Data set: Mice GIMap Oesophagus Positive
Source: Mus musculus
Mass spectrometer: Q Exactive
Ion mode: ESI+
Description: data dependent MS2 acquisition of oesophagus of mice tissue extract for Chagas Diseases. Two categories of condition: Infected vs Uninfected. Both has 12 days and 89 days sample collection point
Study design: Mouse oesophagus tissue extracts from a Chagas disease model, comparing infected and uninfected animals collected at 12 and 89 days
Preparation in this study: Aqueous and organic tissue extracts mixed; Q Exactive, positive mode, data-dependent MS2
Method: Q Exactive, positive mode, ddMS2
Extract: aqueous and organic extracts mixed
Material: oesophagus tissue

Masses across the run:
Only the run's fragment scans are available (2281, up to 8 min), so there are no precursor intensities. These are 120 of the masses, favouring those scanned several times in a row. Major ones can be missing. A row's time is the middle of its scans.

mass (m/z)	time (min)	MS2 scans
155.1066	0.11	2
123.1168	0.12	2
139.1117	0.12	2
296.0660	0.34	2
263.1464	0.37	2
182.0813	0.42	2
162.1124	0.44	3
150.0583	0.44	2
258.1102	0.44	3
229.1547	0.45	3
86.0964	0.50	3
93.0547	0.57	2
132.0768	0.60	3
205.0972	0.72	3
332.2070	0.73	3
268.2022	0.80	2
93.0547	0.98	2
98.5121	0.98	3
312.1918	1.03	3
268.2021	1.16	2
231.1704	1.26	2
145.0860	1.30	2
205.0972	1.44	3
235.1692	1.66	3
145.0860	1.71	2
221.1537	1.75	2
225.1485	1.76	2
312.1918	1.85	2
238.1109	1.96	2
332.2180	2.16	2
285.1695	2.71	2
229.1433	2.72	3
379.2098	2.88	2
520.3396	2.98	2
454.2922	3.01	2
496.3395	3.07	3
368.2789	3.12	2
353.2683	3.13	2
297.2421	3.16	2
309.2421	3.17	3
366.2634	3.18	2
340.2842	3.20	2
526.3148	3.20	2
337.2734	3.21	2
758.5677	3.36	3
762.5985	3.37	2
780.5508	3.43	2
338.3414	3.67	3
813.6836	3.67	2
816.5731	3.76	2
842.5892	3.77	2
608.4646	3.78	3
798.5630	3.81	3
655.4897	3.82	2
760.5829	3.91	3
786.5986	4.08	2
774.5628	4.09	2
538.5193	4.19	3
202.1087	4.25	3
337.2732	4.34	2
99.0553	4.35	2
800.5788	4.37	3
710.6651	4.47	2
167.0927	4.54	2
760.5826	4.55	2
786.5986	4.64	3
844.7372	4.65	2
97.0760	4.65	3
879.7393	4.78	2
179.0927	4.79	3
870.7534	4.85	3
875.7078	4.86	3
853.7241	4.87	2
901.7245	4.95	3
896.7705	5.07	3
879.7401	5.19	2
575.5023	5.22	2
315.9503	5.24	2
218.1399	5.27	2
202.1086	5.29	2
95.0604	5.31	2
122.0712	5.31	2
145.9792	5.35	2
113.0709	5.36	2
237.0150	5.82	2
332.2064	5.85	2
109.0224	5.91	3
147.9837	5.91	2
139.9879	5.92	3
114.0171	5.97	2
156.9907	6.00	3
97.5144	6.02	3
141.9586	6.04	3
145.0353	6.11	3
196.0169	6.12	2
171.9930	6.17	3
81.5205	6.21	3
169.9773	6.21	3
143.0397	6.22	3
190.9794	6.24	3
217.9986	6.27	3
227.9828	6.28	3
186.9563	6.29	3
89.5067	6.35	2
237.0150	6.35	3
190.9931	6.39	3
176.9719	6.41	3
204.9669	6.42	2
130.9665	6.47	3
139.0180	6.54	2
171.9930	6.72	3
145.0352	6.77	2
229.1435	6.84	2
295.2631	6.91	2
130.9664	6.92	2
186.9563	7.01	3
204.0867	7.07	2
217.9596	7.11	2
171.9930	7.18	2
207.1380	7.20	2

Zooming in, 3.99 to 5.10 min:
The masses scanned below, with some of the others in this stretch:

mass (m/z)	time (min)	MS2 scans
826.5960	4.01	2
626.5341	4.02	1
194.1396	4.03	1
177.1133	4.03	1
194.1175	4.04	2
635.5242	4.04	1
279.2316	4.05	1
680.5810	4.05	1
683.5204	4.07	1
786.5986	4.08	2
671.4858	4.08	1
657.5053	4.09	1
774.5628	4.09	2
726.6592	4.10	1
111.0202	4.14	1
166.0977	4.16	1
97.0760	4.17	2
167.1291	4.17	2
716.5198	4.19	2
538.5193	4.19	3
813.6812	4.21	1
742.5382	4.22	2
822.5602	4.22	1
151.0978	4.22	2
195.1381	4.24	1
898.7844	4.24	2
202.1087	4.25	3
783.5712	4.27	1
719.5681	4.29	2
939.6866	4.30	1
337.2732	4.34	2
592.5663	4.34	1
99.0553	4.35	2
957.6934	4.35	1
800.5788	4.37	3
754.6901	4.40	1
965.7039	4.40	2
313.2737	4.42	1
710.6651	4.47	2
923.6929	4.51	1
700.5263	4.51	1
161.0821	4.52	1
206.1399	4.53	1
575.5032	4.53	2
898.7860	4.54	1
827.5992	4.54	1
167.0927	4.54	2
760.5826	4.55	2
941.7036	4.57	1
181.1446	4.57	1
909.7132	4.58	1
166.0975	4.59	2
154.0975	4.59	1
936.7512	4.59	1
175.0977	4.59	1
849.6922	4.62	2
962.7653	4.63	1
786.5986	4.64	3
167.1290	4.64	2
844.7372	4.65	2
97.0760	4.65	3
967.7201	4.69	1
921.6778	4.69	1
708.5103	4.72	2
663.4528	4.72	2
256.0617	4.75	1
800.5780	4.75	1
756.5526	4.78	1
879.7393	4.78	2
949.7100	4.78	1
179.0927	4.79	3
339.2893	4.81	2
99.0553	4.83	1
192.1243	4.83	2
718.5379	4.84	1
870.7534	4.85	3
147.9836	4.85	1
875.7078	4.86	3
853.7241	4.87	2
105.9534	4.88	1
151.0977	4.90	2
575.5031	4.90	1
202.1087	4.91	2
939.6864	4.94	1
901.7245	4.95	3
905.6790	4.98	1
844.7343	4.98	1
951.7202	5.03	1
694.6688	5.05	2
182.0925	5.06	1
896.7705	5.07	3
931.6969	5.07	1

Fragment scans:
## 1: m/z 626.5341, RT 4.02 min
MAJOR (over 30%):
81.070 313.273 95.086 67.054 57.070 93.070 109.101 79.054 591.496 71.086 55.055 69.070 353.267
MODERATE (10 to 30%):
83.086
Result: Likely formula C37H68O6 ([M+NH4]+, ion C37H72NO6+). Likely class: Glycerolipids.
Peak formulas, by exact mass:
  55.055 C4H7+
  57.070 C4H9+
  67.054 C5H7+
  69.070 C5H9+
  71.086 C5H11+
  79.054 C6H7+
  81.070 C6H9+
  83.086 C6H11+
  93.070 C7H9+
  95.086 C7H11+
  109.101 C8H13+
  313.273 C19H37O3+
  353.267 C21H37O4+
  591.496 C37H67O5+ (H2O + NH3 lost)

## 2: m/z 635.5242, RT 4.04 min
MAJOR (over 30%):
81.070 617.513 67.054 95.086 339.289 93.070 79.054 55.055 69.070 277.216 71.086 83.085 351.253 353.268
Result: Tentative composition C39H71O6+.
Peak formulas, by exact mass:
  55.055 C4H7+
  67.054 C5H7+
  69.070 C5H9+
  71.086 C5H11+
  79.054 C6H7+
  81.070 C6H9+
  83.085 C6H11+
  93.070 C7H9+
  95.086 C7H11+
  277.216 C18H29O2+
  339.289 C21H39O3+
  351.253 C21H35O4+
  353.268 C21H37O4+
  617.513 C39H69O5+ (H2O lost)

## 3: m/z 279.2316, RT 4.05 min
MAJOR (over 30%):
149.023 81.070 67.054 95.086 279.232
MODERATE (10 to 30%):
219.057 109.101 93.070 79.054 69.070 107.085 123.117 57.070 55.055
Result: Ion formula C18H31O2+; adduct and structure open.
Peak formulas, by exact mass:
  55.055 C4H7+
  57.070 C4H9+
  67.054 C5H7+
  69.070 C5H9+
  79.054 C6H7+
  81.070 C6H9+ (C12H22O2 lost)
  93.070 C7H9+ (C11H22O2 lost)
  95.086 C7H11+ (C11H20O2 lost)
  107.085 C8H11+ (C10H20O2 lost)
  109.101 C8H13+ (C10H18O2 lost)
  123.117 C9H15+ (C9H16O2 lost)
  279.232 precursor

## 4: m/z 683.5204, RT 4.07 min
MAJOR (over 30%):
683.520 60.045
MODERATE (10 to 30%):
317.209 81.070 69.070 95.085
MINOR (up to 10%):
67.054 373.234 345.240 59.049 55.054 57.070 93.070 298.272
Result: Low-mass fragments fit 95.085 C7H11+, 93.070 C7H9+, 81.070 C6H9+, 69.070 C5H9+, 67.054 C5H7+, 60.045 C2H6NO+, 59.049 C3H7O+, 57.070 C4H9+, 55.054 C4H7+.

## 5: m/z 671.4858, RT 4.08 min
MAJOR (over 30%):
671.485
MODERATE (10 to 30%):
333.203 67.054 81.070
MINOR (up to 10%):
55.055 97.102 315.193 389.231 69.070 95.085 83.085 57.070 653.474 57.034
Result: Tentative composition C39H68NaO7+.
Peak formulas, by exact mass:
  55.055 C4H7+
  57.034 C3H5O+
  57.070 C4H9+
  67.054 C5H7+
  69.070 C5H9+
  81.070 C6H9+
  83.085 C6H11+
  95.085 C7H11+
  97.102 C7H13+
  315.193 C18H28NaO3+
  333.203 C18H30NaO4+
  653.474 C39H66NaO6+ (H2O lost)
  671.485 precursor

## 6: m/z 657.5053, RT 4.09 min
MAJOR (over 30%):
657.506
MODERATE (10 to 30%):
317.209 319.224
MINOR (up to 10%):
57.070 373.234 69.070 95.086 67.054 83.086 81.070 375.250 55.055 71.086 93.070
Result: Likely formula C39H70O6 ([M+Na]+, ion C39H70NaO6+). Likely class: Glycerolipids.
Peak formulas, by exact mass:
  55.055 C4H7+
  57.070 C4H9+
  67.054 C5H7+
  69.070 C5H9+
  71.086 C5H11+
  81.070 C6H9+
  83.086 C6H11+
  93.070 C7H9+
  95.086 C7H11+
  317.209 C18H30NaO3+
  319.224 C18H32NaO3+
  373.234 C21H34NaO4+
  375.250 C21H36NaO4+
  657.506 precursor

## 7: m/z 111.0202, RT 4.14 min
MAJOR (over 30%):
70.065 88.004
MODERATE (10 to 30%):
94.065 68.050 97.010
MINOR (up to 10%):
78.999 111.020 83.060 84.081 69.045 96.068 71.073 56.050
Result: Not annotated.

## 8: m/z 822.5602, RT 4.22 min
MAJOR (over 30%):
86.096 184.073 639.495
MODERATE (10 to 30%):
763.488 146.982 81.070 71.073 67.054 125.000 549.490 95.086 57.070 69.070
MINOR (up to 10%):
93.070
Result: Tentative composition C44H82NNaO9P+. Another ion of the same compound would help confirm this.
Peak formulas, by exact mass:
  57.070 C4H9+
  67.054 C5H7+
  69.070 C5H9+
  81.070 C6H9+
  86.096 C5H12N+
  93.070 C7H9+
  95.086 C7H11+
  146.982 C2H5NaO4P+
  549.490 C35H65O4+
  763.488 C41H73NaO9P+ (C3H9N lost)

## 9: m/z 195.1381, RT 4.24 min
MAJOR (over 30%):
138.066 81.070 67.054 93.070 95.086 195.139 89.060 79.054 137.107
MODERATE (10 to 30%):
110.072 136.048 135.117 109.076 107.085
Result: Losses from the precursor: C2H4O2 to 135.117. Low-mass fragments fit 138.066 C6H8N3O+, 137.107 C8H13N2+, 135.117 C10H15+, 107.085 C8H11+, 95.086 C7H11+, 93.070 C7H9+, 89.060 C4H9O2+, 81.070 C6H9+, 79.054 C6H7+, 67.054 C5H7+.

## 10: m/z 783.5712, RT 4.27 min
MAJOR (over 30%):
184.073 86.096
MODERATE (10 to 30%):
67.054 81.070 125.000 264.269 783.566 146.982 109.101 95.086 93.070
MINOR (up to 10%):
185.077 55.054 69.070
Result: Tentative composition C42H82NNaO8P+. The selected precursor is its M+1 isotope peak.

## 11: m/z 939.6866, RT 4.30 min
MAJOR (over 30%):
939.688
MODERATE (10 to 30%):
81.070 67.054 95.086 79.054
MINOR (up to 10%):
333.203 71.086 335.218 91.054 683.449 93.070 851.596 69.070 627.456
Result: Low-mass fragments fit 95.086 C7H11+, 93.070 C7H9+, 91.054 C7H7+, 81.070 C6H9+, 79.054 C6H7+, 71.086 C5H11+, 69.070 C5H9+, 67.054 C5H7+.

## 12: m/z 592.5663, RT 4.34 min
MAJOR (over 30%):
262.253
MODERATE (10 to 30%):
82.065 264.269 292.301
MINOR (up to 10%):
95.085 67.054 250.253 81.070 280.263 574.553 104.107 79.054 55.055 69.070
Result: A weak lead: Cer 38:2;O2, C38H73NO3, [M+H]+.
Peak formulas, by exact mass:
  67.054 C5H7+
  79.054 C6H7+
  81.070 C6H9+
  82.065 C5H8N+
  95.085 C7H11+
  104.107 C5H14NO+
  250.253 C17H32N+
  262.253 C18H32N+
  264.269 C18H34N+
  280.263 C18H34NO+
  292.301 C20H38N+

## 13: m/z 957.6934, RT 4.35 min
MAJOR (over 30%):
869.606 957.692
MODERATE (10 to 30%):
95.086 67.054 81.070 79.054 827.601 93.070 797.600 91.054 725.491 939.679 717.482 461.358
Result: Low-mass fragments fit 95.086 C7H11+, 93.070 C7H9+, 91.054 C7H7+, 81.070 C6H9+, 79.054 C6H7+, 67.054 C5H7+.

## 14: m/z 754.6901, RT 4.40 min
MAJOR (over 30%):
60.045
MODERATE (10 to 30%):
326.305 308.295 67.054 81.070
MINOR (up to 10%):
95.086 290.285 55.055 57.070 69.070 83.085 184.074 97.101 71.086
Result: Tentative formulas, best first: C46H92NO6+ 0.77. Assuming C46H92NO6+: fragments: 326.305 C20H40NO2+, 308.295 C20H38NO+, 290.285 C20H36N+, 97.101 C7H13+, 95.086 C7H11+, 83.085 C6H11+, 81.070 C6H9+, 69.070 C5H9+, 67.054 C5H7+, 57.070 C4H9+, 55.055 C4H7+.

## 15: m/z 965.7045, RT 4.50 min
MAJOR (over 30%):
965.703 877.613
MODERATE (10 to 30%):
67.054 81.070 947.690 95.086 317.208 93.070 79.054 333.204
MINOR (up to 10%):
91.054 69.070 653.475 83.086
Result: Low-mass fragments fit 95.086 C7H11+, 93.070 C7H9+, 91.054 C7H7+, 83.086 C6H11+, 81.070 C6H9+, 79.054 C6H7+, 69.070 C5H9+, 67.054 C5H7+.

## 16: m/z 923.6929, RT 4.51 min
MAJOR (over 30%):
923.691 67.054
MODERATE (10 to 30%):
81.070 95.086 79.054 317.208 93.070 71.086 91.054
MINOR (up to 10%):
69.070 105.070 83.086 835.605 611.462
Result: Likely formula C55H96O9 ([M+Na]+, ion C55H96NaO9+). This scan alone may not settle the call.
Peak formulas, by exact mass:
  67.054 C5H7+
  69.070 C5H9+
  71.086 C5H11+
  79.054 C6H7+
  81.070 C6H9+
  83.086 C6H11+
  91.054 C7H7+
  93.070 C7H9+
  95.086 C7H11+
  105.070 C8H9+
  317.208 C18H30NaO3+
  835.605 C50H84NaO8+ (C5H12O lost)
  923.691 precursor

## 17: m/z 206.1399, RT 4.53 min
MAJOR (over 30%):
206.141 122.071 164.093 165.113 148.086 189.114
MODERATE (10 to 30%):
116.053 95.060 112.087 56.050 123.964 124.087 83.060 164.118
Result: Tentative composition C10H16N5+.
Peak formulas, by exact mass:
  56.050 C3H6N+ (C7H10N4 lost)
  83.060 C4H7N2+ (C6H9N3 lost)
  95.060 C5H7N2+ (C5H9N3 lost)
  112.087 C5H10N3+ (C5H6N2 lost)
  122.071 C6H8N3+ (C4H8N2 lost)
  124.087 C6H10N3+ (C4H6N2 lost)
  148.086 C8H10N3+ (C2H6N2 lost)
  164.093 C7H10N5+ (C3H6 lost)
  164.118 C9H14N3+ (CH2N2 lost)
  165.113 C8H13N4+ (C2H3N lost)
  189.114 C10H13N4+ (NH3 lost)
  206.141 precursor

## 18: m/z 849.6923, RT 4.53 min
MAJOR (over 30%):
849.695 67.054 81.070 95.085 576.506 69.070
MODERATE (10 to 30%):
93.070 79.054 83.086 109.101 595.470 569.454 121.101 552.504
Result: Low-mass fragments fit 121.101 C9H13+, 109.101 C8H13+, 95.085 C7H11+, 93.070 C7H9+, 83.086 C6H11+, 81.070 C6H9+, 79.054 C6H7+, 69.070 C5H9+, 67.054 C5H7+.

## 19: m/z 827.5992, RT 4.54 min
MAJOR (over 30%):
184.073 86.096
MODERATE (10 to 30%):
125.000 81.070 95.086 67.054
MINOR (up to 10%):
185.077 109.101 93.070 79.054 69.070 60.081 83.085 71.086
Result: Low-mass fragments fit 109.101 C8H13+, 95.086 C7H11+, 93.070 C7H9+, 86.096 C5H12N+, 83.085 C6H11+, 81.070 C6H9+, 79.054 C6H7+, 71.086 C5H11+, 69.070 C5H9+, 67.054 C5H7+, 60.081 C3H10N+.

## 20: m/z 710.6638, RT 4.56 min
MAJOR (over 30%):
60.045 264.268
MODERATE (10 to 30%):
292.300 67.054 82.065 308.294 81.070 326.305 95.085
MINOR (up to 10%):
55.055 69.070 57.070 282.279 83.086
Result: Tentative composition C44H88NO5+.
Peak formulas, by exact mass:
  55.055 C4H7+
  57.070 C4H9+
  60.045 C2H6NO+
  67.054 C5H7+
  69.070 C5H9+
  81.070 C6H9+
  82.065 C5H8N+
  83.086 C6H11+
  95.085 C7H11+
  264.268 C18H34N+
  282.279 C18H36NO+
  292.300 C20H38N+
  308.294 C20H38NO+
  326.305 C20H40NO2+

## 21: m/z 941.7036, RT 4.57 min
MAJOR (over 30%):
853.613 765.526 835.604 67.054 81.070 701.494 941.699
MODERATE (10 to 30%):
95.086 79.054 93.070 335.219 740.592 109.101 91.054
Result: Low-mass fragments fit 109.101 C8H13+, 95.086 C7H11+, 93.070 C7H9+, 91.054 C7H7+, 81.070 C6H9+, 79.054 C6H7+, 67.054 C5H7+.

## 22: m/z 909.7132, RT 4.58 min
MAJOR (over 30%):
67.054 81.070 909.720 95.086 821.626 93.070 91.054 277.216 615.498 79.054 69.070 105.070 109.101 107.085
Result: Tentative composition C55H98NaO8+.
Peak formulas, by exact mass:
  67.054 C5H7+
  69.070 C5H9+
  79.054 C6H7+
  81.070 C6H9+
  91.054 C7H7+
  93.070 C7H9+
  95.086 C7H11+
  105.070 C8H9+
  107.085 C8H11+
  109.101 C8H13+
  277.216 C18H29O2+
  821.626 C50H86NaO7+ (C5H12O lost)
  909.720 precursor

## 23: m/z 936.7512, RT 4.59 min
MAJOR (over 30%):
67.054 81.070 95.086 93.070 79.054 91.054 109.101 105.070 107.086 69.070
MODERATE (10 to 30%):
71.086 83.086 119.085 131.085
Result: Tentative composition C55H102NO10+.
Peak formulas, by exact mass:
  67.054 C5H7+
  69.070 C5H9+
  71.086 C5H11+
  79.054 C6H7+
  81.070 C6H9+
  83.086 C6H11+
  91.054 C7H7+
  93.070 C7H9+
  95.086 C7H11+
  105.070 C8H9+
  107.086 C8H11+
  109.101 C8H13+
  119.085 C9H11+
  131.085 C10H11+

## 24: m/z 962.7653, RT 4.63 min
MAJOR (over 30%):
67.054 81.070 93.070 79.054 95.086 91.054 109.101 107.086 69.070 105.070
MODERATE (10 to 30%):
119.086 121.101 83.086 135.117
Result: Low-mass fragments fit 135.117 C10H15+, 121.101 C9H13+, 119.086 C9H11+, 109.101 C8H13+, 107.086 C8H11+, 105.070 C8H9+, 95.086 C7H11+, 93.070 C7H9+, 91.054 C7H7+, 83.086 C6H11+, 81.070 C6H9+, 79.054 C6H7+, 69.070 C5H9+, 67.054 C5H7+.

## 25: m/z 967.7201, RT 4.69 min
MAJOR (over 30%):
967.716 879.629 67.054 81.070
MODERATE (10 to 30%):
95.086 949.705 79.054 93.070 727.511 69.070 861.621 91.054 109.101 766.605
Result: Low-mass fragments fit 109.101 C8H13+, 95.086 C7H11+, 93.070 C7H9+, 91.054 C7H7+, 81.070 C6H9+, 79.054 C6H7+, 69.070 C5H9+, 67.054 C5H7+.

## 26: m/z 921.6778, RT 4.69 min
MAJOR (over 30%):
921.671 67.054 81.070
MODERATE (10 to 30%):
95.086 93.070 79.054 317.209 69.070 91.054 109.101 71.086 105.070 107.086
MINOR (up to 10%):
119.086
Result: Low-mass fragments fit 119.086 C9H11+, 109.101 C8H13+, 107.086 C8H11+, 105.070 C8H9+, 95.086 C7H11+, 93.070 C7H9+, 91.054 C7H7+, 81.070 C6H9+, 79.054 C6H7+, 71.086 C5H11+, 69.070 C5H9+, 67.054 C5H7+.

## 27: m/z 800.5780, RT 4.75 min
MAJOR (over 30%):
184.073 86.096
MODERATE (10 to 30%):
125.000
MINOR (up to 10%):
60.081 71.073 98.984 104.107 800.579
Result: Tentative composition C44H83NO9P+. Likely class: Glycerophospholipids.
Peak formulas, by exact mass:
  60.081 C3H10N+
  86.096 C5H12N+
  125.000 C2H6O4P+
  184.073 C5H15NO4P+
  800.579 precursor

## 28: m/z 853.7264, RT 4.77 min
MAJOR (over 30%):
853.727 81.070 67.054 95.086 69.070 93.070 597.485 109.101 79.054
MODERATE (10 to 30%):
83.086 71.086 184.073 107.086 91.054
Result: Likely formula C53H98O6 ([M+Na]+, ion C53H98NaO6+).
Peak formulas, by exact mass:
  67.054 C5H7+
  69.070 C5H9+
  71.086 C5H11+
  79.054 C6H7+
  81.070 C6H9+
  83.086 C6H11+
  91.054 C7H7+
  93.070 C7H9+
  95.086 C7H11+
  107.086 C8H11+
  109.101 C8H13+
  597.485 C37H66NaO4+
  853.727 precursor

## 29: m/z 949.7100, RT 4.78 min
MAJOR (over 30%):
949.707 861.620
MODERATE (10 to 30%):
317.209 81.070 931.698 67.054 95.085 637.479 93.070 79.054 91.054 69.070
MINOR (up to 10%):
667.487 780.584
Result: Tentative composition C57H98NaO9+.
Peak formulas, by exact mass:
  67.054 C5H7+
  69.070 C5H9+
  79.054 C6H7+
  81.070 C6H9+
  91.054 C7H7+
  93.070 C7H9+
  95.085 C7H11+
  317.209 C18H30NaO3+
  637.479 C39H66NaO5+
  861.620 C52H86NaO8+ (C5H12O lost)
  931.698 C57H96NaO8+ (H2O lost)
  949.707 precursor

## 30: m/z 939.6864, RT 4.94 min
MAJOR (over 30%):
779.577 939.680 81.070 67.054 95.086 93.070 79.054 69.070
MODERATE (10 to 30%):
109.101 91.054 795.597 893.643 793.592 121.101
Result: Losses from the precursor: C2H6O to 893.643. Low-mass fragments fit 121.101 C9H13+, 109.101 C8H13+, 95.086 C7H11+, 93.070 C7H9+, 91.054 C7H7+, 81.070 C6H9+, 79.054 C6H7+, 69.070 C5H9+, 67.054 C5H7+.

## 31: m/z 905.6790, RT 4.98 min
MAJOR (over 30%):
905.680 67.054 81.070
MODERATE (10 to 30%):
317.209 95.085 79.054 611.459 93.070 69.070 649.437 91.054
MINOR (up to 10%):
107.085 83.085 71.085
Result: Tentative composition C55H94NaO8+.
Peak formulas, by exact mass:
  67.054 C5H7+
  69.070 C5H9+
  71.085 C5H11+
  79.054 C6H7+
  81.070 C6H9+
  83.085 C6H11+
  91.054 C7H7+
  93.070 C7H9+
  95.085 C7H11+
  107.085 C8H11+
  317.209 C18H30NaO3+
  905.680 precursor

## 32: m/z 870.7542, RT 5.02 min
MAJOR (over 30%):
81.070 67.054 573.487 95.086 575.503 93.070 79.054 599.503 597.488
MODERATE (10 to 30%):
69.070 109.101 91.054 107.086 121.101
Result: Level 3: TG 52:5 | C55H96O6 | [M+NH4]+.
Peak formulas, by exact mass:
  67.054 C5H7+
  69.070 C5H9+
  79.054 C6H7+
  81.070 C6H9+
  91.054 C7H7+
  93.070 C7H9+
  95.086 C7H11+
  107.086 C8H11+
  109.101 C8H13+
  121.101 C9H13+
  573.487 C37H65O4+
  575.503 C37H67O4+
  597.488 C39H65O4+
  599.503 C39H67O4+

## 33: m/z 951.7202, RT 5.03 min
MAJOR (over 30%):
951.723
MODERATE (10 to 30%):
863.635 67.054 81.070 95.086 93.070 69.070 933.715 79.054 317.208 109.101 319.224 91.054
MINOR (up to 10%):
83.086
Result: Low-mass fragments fit 109.101 C8H13+, 95.086 C7H11+, 93.070 C7H9+, 91.054 C7H7+, 83.086 C6H11+, 81.070 C6H9+, 79.054 C6H7+, 69.070 C5H9+, 67.054 C5H7+.

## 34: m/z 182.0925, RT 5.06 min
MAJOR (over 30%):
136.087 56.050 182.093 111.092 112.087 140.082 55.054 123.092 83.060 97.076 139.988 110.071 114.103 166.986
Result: Tentative composition C8H12N3O2+.
Peak formulas, by exact mass:
  55.054 C4H7+ (C4H5N3O2 lost)
  56.050 C3H6N+ (C5H6N2O2 lost)
  83.060 C4H7N2+ (C4H5NO2 lost)
  97.076 C5H9N2+ (C3H3NO2 lost)
  110.071 C5H8N3+ (C3H4O2 lost)
  111.092 C6H11N2+ (C2HNO2 lost)
  112.087 C5H10N3+ (C3H2O2 lost)
  123.092 C7H11N2+ (CHNO2 lost)
  136.087 C7H10N3+ (CH2O2 lost)
  140.082 C6H10N3O+ (C2H2O lost)
  182.093 precursor
Structure candidates for C8H11N3O2 [M+H]+, most likely first:
  CC(=O)C(=O)NCCc1cnc[nH]1 (in silico): 0.15
  2-(ethenylamino)-3-(1H-imidazol-5-yl)propanoic acid, C=CNC(Cc1cnc[nH]1)C(=O)O: 0.06
  something else: 0.79

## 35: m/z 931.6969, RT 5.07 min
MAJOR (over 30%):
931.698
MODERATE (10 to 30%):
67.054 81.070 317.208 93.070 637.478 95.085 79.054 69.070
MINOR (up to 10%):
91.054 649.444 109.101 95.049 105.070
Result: Tentative composition C57H96NaO8+.
Peak formulas, by exact mass:
  67.054 C5H7+
  69.070 C5H9+
  79.054 C6H7+
  81.070 C6H9+
  91.054 C7H7+
  93.070 C7H9+
  95.049 C6H7O+
  95.085 C7H11+
  105.070 C8H9+
  109.101 C8H13+
  317.208 C18H30NaO3+
  637.478 C39H66NaO5+
  649.444 C39H62NaO6+
  931.698 precursor

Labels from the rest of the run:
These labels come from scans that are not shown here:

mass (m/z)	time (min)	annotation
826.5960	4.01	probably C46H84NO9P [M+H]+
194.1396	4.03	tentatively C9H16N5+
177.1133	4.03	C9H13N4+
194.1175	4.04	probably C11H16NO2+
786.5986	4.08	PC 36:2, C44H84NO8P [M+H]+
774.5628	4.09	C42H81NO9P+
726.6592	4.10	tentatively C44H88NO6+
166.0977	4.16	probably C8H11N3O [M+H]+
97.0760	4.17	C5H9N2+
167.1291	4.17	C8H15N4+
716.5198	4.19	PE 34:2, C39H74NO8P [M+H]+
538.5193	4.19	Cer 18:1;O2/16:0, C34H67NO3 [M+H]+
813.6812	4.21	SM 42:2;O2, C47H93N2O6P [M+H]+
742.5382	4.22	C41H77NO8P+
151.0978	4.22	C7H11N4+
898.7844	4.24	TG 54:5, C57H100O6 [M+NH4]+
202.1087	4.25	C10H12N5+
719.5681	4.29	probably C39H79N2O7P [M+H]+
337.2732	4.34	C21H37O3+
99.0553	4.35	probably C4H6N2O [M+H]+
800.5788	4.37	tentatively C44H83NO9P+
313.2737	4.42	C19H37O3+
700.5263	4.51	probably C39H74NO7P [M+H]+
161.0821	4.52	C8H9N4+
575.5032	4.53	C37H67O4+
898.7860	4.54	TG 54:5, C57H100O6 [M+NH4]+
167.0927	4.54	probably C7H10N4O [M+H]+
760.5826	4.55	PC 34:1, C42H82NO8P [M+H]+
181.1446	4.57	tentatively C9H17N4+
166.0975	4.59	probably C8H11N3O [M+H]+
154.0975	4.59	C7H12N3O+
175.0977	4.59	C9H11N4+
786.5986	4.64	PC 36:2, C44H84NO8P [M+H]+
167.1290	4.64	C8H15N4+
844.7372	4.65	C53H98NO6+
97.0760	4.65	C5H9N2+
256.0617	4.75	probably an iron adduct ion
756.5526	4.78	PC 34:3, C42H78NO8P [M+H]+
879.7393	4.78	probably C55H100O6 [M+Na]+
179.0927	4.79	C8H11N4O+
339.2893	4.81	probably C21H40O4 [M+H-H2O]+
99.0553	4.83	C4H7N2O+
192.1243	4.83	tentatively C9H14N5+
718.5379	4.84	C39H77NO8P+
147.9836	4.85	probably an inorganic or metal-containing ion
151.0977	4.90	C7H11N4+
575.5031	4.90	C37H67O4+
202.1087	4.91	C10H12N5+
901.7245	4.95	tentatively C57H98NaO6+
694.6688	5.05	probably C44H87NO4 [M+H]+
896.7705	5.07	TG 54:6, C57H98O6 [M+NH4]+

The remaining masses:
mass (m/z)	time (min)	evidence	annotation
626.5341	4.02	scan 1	probably C37H68O6 [M+NH4]+
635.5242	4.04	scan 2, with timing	probably [M+H]+ of the molecule that gives 657.5053 (C39H70O6)
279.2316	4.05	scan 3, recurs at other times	C18H31O2+ (perhaps background, or a peak's tail)
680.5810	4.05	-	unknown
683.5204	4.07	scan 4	unknown
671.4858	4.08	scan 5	tentatively C39H68NaO7+
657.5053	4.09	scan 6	probably C39H70O6 [M+Na]+
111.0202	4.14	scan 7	unknown
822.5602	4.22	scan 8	tentatively C44H82NNaO9P+
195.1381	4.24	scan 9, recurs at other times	unknown (perhaps background, or a peak's tail)
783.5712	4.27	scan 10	perhaps an isotope peak of C42H82NNaO8P+
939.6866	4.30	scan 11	unknown
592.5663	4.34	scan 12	tentatively Cer 38:2;O2, C38H73NO3 [M+H]+
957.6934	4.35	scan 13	unknown
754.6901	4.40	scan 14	unknown
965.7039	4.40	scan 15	unknown
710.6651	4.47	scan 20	tentatively C44H88NO5+
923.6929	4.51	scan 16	probably C55H96O9 [M+Na]+
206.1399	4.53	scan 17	tentatively C10H16N5+
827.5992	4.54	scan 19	unknown
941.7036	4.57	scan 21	unknown
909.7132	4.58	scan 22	tentatively C55H98NaO8+
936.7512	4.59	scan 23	tentatively C55H102NO10+
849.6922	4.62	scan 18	unknown
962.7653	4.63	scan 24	unknown
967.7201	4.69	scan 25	unknown
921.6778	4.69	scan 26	unknown
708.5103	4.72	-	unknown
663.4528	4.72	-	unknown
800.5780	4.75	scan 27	tentatively C44H83NO9P+
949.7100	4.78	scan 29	tentatively C57H98NaO9+
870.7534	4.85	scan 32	TG 52:5, C55H96O6 [M+NH4]+
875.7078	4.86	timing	probably [M+Na]+ of the molecule that gives 870.7534 (TG 52:5)
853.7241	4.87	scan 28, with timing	probably C53H98O6 [M+Na]+, though it may just be [M+H]+ of the molecule that gives 870.7534 (TG 52:5)
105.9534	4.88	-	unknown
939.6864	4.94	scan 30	unknown
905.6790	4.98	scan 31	tentatively C55H94NaO8+
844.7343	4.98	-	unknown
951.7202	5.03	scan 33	unknown
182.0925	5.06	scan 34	tentatively C8H12N3O2+
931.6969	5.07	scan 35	tentatively C57H96NaO8+

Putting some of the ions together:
- At 4.09 min, 2 masses probably come from one molecule, C39H70O6: 657.5053 [M+Na]+ and 635.5242 [M+H]+.
- At 4.85 min, 2 masses probably come from one molecule, TG 52:5 (C55H96O6): 870.7534 [M+NH4]+ and 875.7078 [M+Na]+.